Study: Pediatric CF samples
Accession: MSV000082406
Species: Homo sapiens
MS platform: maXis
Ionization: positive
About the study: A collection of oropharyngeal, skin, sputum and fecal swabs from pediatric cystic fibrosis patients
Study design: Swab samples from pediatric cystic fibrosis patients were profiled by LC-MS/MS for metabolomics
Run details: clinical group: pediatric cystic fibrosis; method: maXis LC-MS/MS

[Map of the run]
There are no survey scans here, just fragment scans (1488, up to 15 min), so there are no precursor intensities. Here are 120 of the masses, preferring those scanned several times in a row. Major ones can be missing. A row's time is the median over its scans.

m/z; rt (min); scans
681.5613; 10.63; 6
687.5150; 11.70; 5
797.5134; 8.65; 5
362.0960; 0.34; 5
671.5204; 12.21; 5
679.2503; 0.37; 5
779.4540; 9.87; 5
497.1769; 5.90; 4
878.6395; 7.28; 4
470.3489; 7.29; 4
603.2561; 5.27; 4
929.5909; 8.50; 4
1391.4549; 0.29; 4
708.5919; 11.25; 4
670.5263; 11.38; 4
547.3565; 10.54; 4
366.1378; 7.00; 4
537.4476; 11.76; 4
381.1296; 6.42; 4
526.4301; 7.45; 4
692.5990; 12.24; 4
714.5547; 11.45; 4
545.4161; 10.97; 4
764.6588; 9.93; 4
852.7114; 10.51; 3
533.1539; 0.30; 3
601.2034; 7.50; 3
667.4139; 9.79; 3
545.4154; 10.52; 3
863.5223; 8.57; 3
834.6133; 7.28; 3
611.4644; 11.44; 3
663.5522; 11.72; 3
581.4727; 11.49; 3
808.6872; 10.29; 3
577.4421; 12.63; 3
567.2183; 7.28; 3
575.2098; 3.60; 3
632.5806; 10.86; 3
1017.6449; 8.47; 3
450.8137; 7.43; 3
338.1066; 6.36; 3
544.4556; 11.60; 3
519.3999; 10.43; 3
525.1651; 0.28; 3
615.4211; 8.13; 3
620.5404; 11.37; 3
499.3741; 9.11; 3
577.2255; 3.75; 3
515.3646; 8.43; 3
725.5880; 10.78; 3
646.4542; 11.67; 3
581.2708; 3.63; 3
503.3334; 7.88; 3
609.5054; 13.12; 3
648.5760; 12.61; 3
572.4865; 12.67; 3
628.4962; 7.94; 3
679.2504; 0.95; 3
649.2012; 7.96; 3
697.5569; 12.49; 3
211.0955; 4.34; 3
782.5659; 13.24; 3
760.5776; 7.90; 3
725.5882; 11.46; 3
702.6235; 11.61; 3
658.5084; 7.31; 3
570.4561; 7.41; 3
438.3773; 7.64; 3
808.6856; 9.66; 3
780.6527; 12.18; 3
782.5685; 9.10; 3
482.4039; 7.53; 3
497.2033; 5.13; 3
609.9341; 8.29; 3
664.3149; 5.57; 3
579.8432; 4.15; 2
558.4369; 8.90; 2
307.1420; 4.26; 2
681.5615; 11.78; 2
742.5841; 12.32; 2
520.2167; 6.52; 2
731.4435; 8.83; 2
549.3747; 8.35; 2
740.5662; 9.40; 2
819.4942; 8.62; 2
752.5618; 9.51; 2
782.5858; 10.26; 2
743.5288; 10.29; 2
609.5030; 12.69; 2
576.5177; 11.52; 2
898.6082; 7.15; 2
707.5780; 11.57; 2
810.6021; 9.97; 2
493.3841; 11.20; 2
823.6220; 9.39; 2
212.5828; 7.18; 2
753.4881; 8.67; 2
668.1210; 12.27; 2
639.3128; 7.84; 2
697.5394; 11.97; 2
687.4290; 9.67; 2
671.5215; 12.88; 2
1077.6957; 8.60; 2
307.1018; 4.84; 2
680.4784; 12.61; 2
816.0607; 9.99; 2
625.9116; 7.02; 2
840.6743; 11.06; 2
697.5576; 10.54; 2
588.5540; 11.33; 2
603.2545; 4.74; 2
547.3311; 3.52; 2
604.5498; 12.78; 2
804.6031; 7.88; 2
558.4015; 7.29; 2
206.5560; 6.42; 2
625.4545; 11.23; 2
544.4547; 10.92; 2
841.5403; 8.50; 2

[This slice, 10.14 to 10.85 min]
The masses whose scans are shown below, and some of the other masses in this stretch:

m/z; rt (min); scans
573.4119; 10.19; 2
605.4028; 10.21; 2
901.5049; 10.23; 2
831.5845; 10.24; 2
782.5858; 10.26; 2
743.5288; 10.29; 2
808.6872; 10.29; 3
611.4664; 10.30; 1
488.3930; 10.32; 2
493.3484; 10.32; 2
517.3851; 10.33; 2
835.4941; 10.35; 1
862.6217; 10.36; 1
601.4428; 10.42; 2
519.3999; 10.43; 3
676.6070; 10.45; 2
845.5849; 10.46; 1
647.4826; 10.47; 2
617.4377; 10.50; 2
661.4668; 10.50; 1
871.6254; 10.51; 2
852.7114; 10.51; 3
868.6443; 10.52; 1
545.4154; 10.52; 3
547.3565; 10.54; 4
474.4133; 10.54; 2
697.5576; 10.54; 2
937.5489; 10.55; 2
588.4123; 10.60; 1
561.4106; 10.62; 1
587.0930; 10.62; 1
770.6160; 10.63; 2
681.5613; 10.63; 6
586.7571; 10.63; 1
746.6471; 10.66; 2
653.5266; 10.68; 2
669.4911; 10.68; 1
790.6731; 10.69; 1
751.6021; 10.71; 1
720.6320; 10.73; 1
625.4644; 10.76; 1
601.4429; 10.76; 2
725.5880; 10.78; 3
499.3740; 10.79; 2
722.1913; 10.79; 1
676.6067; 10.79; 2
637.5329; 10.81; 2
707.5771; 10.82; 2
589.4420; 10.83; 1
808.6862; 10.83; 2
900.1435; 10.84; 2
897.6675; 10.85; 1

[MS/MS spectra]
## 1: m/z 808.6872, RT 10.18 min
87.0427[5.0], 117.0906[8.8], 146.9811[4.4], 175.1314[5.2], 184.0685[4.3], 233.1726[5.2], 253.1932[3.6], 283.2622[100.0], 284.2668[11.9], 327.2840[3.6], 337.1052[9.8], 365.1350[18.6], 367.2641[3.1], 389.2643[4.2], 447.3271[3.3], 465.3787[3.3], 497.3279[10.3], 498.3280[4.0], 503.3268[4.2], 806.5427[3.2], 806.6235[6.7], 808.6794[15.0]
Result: Tentatively CCCCCCCCCCCCCCCC(=O)OCCOCCOCCOCCOCCOCCOCCOCCOCCCCCCCCCCCCC or a related isomer (C45H90O10, [M+NH4]+). A better scan would help confirm this.
Peak formulas, by exact mass:
808.6794: C45H94NO10+ (precursor)
498.3280: C23H48NO10+
283.2622: C18H35O2+
175.1314: C9H19O3+
117.0906: C6H13O2+

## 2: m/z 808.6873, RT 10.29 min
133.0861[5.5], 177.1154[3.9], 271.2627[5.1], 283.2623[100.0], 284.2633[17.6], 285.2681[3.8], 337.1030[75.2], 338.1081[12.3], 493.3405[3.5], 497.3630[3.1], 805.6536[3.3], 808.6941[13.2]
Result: Tentative composition C45H94NO10+. A better scan would help confirm this.

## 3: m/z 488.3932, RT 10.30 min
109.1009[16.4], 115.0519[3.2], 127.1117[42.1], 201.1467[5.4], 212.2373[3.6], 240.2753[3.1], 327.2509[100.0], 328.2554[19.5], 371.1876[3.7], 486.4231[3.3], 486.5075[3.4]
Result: Tentative composition C27H54NO6+.
Peak formulas, by exact mass:
327.2509: C19H35O4+
127.1117: C8H15O+
109.1009: C8H13+

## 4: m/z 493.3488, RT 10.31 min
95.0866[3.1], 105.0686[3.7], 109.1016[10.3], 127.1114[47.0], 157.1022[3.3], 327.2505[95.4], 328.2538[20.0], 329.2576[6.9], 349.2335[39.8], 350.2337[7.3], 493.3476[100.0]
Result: Tentative composition C27H50NaO6+.
Peak formulas, by exact mass:
493.3476: C27H50NaO6+ (precursor)
349.2335: C19H34NaO4+
127.1114: C8H15O+
109.1016: C8H13+

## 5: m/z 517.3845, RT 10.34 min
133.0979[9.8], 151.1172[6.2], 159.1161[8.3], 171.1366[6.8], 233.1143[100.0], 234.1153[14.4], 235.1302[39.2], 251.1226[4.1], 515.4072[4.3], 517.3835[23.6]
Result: Tentative composition C30H54NaO5+. Another ion of the same compound would help confirm this.
Peak formulas, by exact mass:
517.3835: C30H54NaO5+ (precursor)
235.1302: C12H20NaO3+
233.1143: C12H18NaO3+
171.1366: C10H19O2+
159.1161: C12H15+

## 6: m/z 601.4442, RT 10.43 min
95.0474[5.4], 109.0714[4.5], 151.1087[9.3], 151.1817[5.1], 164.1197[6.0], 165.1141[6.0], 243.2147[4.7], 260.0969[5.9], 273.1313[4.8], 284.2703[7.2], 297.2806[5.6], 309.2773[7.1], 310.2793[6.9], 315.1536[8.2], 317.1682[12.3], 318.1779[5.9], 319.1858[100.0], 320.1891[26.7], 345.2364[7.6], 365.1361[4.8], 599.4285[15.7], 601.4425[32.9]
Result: Tentative composition C37H61O6+. A better scan would help confirm this. Some main peaks are unassigned, so the spectrum may be mixed.

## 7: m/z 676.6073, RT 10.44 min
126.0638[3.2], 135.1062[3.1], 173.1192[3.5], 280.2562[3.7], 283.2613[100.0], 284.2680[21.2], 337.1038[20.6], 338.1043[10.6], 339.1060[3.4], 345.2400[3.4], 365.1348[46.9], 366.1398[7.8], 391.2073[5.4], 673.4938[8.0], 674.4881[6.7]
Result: Tentatively CCCCCCCCCCCCCCCC(=O)OCCOCCOCCOCCOCCOCCCCCCCCCCCCC or a related isomer (C39H78O7, [M+NH4]+).
Peak formulas, by exact mass:
283.2613: C18H35O2+

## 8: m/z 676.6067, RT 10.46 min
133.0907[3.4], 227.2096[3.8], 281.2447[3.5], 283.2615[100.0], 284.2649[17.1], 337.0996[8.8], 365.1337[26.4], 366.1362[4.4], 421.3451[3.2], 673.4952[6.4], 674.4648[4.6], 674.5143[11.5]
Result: Tentatively CCCCCCCCCCCCCCCC(=O)OCCOCCOCCOCCOCCOCCCCCCCCCCCCC or a related isomer (C39H78O7, [M+NH4]+).
Peak formulas, by exact mass:
283.2615: C18H35O2+

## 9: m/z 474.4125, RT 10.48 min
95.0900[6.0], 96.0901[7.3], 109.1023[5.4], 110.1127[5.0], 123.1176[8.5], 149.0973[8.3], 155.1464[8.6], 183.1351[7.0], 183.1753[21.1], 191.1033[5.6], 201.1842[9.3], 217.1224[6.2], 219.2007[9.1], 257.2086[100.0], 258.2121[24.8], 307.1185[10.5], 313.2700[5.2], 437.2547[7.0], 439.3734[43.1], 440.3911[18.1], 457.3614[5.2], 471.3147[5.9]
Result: Level 3: DG 12:0_12:0 | C27H52O5 | [M+NH4]+.
Peak formulas, by exact mass:
201.1842: C12H25O2+

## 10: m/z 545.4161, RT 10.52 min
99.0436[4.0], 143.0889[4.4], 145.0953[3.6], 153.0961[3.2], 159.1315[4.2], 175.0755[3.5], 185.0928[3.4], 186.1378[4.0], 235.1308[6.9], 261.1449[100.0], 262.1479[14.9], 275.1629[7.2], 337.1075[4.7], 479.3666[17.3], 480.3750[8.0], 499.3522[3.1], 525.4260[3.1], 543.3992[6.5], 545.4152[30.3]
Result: Ion C32H58NaO5+, likely [M+Na]+ of C32H58O5; structure open.
Peak formulas, by exact mass:
545.4152: C32H58NaO5+ (precursor)
275.1629: C17H23O3+
261.1449: C14H22NaO3+
235.1308: C12H20NaO3+
Candidates for C32H58O5 [M+Na]+, with the chance of each:
CCCCCCCCCCCCCCCCCC(=O)OC1CCC(C)C23OC(C)C(CC(O)C12C)C3O (in silico), p=0.04
CCCCCCCCCCCCCCCCCC(=O)OC1CCC(O)C2CC(=O)OC(C)CCCCC12 (in silico), p=0.03
CCCCCCCCCCCCCCCCCOC1OC2OC3(C)CCC4C(C)CCC(C1C)C24OO3 (in silico), p=0.03
something else, p=0.90

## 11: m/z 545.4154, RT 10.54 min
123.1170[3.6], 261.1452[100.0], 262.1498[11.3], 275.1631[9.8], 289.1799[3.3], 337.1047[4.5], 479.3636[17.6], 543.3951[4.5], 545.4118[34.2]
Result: Ion C32H58NaO5+, likely [M+Na]+ of C32H58O5; structure open.
Peak formulas, by exact mass:
545.4118: C32H58NaO5+ (precursor)
275.1631: C17H23O3+
261.1452: C14H22NaO3+
Candidates for C32H58O5 [M+Na]+, with the chance of each:
CCCCCCCCCCCCCCCCCC(=O)OC1CCC(C)C23OC(C)C(CC(O)C12C)C3O (in silico), p=0.04
CCCCCCCCCCCCCCCCCC(=O)OC1CCC(O)C2CC(=O)OC(C)CCCCC12 (in silico), p=0.03
CCCCCCCCCCCCCCCCCOC1OC2OC3(C)CCC4C(C)CCC(C1C)C24OO3 (in silico), p=0.03
something else, p=0.90

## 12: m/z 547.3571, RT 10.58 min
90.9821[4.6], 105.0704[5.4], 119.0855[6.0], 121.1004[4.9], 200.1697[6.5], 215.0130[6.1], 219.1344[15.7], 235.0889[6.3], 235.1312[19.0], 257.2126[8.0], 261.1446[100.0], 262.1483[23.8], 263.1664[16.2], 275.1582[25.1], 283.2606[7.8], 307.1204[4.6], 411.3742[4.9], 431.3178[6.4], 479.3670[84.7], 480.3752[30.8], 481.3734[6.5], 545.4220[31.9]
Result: Fragments with one fitting formula: 119.0855 C9H11+, 105.0704 C8H9+. Formula: undetermined. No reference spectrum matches.

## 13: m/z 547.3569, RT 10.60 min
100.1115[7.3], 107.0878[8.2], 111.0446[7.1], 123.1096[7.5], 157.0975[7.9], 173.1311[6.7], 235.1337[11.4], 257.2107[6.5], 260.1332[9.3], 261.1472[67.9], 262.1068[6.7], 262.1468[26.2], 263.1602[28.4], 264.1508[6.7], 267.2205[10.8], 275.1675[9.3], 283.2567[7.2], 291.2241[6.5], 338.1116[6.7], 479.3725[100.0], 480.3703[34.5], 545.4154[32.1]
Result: Fragments with one fitting formula: 173.1311 C13H17+, 100.1115 C6H14N+. Formula: undetermined. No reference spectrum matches.

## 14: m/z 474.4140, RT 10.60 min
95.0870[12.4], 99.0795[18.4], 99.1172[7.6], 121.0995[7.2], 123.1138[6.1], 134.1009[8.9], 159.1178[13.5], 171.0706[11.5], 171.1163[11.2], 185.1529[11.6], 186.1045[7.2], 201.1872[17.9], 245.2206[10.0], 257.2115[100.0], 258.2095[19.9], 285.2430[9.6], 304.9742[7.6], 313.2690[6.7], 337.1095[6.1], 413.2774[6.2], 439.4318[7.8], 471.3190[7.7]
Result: Ion C27H56NO5+, likely [M+NH4]+ of C27H52O5; structure open.
Peak formulas, by exact mass:
285.2430: C17H33O3+
257.2115: C15H29O3+
185.1529: C11H21O2+
171.1163: C13H15+
99.1172: C7H15+
99.0795: C6H11O+

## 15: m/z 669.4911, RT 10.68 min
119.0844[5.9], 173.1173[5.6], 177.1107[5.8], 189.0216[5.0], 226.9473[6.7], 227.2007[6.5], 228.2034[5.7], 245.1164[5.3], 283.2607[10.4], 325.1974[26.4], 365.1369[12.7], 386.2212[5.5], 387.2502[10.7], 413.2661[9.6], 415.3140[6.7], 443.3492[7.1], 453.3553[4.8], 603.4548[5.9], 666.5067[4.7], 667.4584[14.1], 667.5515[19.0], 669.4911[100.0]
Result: Fragments with one fitting formula: 173.1173 C9H17O3+, 119.0844 C9H11+. Formula: undetermined. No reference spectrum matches.

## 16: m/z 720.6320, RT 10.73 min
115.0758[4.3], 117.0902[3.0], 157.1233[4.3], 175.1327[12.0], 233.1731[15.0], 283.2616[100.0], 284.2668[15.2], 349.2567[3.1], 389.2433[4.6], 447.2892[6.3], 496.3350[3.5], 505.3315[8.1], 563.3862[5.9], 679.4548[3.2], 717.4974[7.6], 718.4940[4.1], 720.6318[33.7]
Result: Tentatively CCCCCCCCCCCCCCCC(=O)OCCOCCOCCOCCOCCOCCOCCCCCCCCCCCCC or a related isomer (C41H82O8, [M+NH4]+). A better scan would help confirm this.
Peak formulas, by exact mass:
720.6318: C41H86NO8+ (precursor)
283.2616: C18H35O2+
233.1731: C12H25O4+
175.1327: C9H19O3+
115.0758: C6H11O2+

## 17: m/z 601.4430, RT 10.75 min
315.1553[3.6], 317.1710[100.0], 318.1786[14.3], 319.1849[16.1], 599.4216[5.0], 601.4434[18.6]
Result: Tentative composition C37H61O6+. A better scan would help confirm this. Some main peaks are unassigned, so the spectrum may be mixed.

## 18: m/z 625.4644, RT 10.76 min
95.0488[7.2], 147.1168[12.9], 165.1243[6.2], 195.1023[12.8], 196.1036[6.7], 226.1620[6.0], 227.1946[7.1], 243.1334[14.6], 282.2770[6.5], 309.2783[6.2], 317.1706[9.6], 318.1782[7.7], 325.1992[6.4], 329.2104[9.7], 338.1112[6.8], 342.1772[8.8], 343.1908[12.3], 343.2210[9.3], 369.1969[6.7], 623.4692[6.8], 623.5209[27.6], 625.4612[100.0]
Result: Tentative composition C34H66NaO8+. A better scan would help confirm this.

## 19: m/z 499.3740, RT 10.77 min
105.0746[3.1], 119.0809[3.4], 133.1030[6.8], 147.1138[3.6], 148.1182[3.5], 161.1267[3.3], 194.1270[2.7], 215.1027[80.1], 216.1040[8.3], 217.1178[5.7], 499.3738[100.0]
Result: Tentative composition C30H52NaO4+. A better scan would help confirm this.
Peak formulas, by exact mass:
499.3738: C30H52NaO4+ (precursor)
215.1027: C12H16NaO2+
Candidates for C30H52O4 [M+Na]+, with the chance of each:
Panaxatriol, CC1(C)CCCC(C)(C2CCC3(C)C2C(O)CC2C4(C)CCC(O)C(C)(C)C4C(O)CC23C)O1, p=0.18
CC(C)(O)C1CCC(C)(C2CCC3(C)C2C(O)CC2C4(C)CCC(O)C(C)(C)C4CCC23C)O1, p=0.04
something else, p=0.78

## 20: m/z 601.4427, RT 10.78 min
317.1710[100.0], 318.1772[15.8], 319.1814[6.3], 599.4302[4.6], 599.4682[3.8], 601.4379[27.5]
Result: Tentative composition C37H61O6+. A better scan would help confirm this. Some main peaks are unassigned, so the spectrum may be mixed.

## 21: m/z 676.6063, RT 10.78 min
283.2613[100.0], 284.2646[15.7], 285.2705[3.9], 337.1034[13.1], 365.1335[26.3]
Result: Likely CCCCCCCCCCCCCCCC(=O)OCCOCCOCCOCCOCCOCCCCCCCCCCCCC or a close isomer (C39H78O7, [M+NH4]+).
Peak formulas, by exact mass:
283.2613: C18H35O2+

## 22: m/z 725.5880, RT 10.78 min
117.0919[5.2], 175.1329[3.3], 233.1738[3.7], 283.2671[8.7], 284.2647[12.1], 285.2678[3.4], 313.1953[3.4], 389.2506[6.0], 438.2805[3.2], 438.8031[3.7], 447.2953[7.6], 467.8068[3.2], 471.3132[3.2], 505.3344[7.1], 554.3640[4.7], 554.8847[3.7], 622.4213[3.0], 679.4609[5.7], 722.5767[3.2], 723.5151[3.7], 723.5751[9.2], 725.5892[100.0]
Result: Elutes with scan 16, and the two masses fit one molecule, C41H82O8, as [M+NH4]+ there and [M+Na]+ here. The ion is then C41H82NaO8+.

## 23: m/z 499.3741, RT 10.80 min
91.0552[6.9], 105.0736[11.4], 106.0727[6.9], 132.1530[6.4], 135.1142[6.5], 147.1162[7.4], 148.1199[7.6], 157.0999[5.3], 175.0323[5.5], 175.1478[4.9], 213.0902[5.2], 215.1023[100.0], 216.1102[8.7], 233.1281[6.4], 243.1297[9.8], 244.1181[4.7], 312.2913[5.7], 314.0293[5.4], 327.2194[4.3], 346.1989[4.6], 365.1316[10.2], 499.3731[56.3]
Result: Tentative composition C30H52NaO4+. A better scan would help confirm this.

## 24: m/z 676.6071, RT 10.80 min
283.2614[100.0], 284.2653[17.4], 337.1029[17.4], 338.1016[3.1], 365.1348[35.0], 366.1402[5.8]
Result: Likely CCCCCCCCCCCCCCCC(=O)OCCOCCOCCOCCOCCOCCCCCCCCCCCCC or a close isomer (C39H78O7, [M+NH4]+).
Peak formulas, by exact mass:
283.2614: C18H35O2+

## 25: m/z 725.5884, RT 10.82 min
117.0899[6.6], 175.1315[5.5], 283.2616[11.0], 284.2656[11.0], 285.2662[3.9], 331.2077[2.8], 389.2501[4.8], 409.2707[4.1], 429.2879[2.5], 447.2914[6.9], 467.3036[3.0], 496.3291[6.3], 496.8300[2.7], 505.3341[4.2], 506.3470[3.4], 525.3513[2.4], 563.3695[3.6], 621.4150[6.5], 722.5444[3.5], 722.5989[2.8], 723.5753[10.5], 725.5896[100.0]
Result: Appears at about the same time as scan 16, and together they fit one molecule, C41H82O8, as [M+NH4]+ there and [M+Na]+ here. That would make the ion C41H82NaO8+.

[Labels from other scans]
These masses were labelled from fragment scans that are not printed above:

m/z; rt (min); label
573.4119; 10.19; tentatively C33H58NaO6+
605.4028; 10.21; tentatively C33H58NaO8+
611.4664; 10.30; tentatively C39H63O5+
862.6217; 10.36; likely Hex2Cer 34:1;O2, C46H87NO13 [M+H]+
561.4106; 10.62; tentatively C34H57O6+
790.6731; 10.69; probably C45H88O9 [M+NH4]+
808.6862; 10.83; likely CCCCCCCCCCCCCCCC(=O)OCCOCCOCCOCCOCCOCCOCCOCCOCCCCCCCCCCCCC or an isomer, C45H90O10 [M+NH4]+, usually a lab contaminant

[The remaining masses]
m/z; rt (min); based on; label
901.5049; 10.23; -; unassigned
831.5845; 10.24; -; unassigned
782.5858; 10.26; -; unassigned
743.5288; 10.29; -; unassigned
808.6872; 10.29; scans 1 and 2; tentatively CCCCCCCCCCCCCCCC(=O)OCCOCCOCCOCCOCCOCCOCCOCCOCCCCCCCCCCCCC or an isomer, C45H90O10 [M+NH4]+, usually a lab contaminant
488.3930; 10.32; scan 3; tentatively C27H54NO6+
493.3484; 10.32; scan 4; tentatively C27H50NaO6+
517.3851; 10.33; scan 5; tentatively C30H54NaO5+
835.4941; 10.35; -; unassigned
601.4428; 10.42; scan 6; tentatively C37H61O6+ (the spectrum may be mixed)
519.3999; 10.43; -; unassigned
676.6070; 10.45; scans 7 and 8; tentatively CCCCCCCCCCCCCCCC(=O)OCCOCCOCCOCCOCCOCCCCCCCCCCCCC or an isomer, C39H78O7 [M+NH4]+, usually a lab contaminant
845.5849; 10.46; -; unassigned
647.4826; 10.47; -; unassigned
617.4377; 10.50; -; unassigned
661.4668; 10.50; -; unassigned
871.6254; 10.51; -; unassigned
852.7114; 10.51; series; probably a PEG-type polymer or detergent, one of a series 44.026 Da apart in neutral mass
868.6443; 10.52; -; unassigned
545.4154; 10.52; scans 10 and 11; probably C32H58O5 [M+Na]+
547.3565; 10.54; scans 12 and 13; unassigned
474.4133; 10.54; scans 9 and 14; DG 12:0_12:0, C27H52O5 [M+NH4]+
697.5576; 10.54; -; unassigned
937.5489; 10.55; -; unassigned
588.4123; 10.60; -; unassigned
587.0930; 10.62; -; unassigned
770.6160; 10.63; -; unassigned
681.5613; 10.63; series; probably a PEG-type polymer or detergent, one of a series 44.026 Da apart in neutral mass
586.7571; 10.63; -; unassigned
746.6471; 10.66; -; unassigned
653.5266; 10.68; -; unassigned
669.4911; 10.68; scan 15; unassigned
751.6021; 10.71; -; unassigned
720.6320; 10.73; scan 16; tentatively CCCCCCCCCCCCCCCC(=O)OCCOCCOCCOCCOCCOCCOCCCCCCCCCCCCC or an isomer, C41H82O8 [M+NH4]+, usually a lab contaminant
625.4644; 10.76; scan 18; tentatively C34H66NaO8+
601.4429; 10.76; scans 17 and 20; tentatively C37H61O6+ (the spectrum may be mixed)
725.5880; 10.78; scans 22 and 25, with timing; probably [M+Na]+ of the molecule that gives 720.6320 (C41H82O8), usually a lab contaminant
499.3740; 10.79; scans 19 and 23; tentatively C30H52NaO4+
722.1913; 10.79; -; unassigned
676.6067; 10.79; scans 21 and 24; likely CCCCCCCCCCCCCCCC(=O)OCCOCCOCCOCCOCCOCCCCCCCCCCCCC or an isomer, C39H78O7 [M+NH4]+, usually a lab contaminant
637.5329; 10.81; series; probably a PEG-type polymer or detergent, one of a series 44.026 Da apart in neutral mass
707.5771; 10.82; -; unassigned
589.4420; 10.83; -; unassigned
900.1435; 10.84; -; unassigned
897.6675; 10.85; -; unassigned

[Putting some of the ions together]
- At 10.73 min, 2 masses probably come from one molecule, tentatively CCCCCCCCCCCCCCCC(=O)OCCOCCOCCOCCOCCOCCOCCCCCCCCCCCCC or an isomer (C41H82O8), usually a lab contaminant: 720.6320 [M+NH4]+ and 725.5880 [M+Na]+.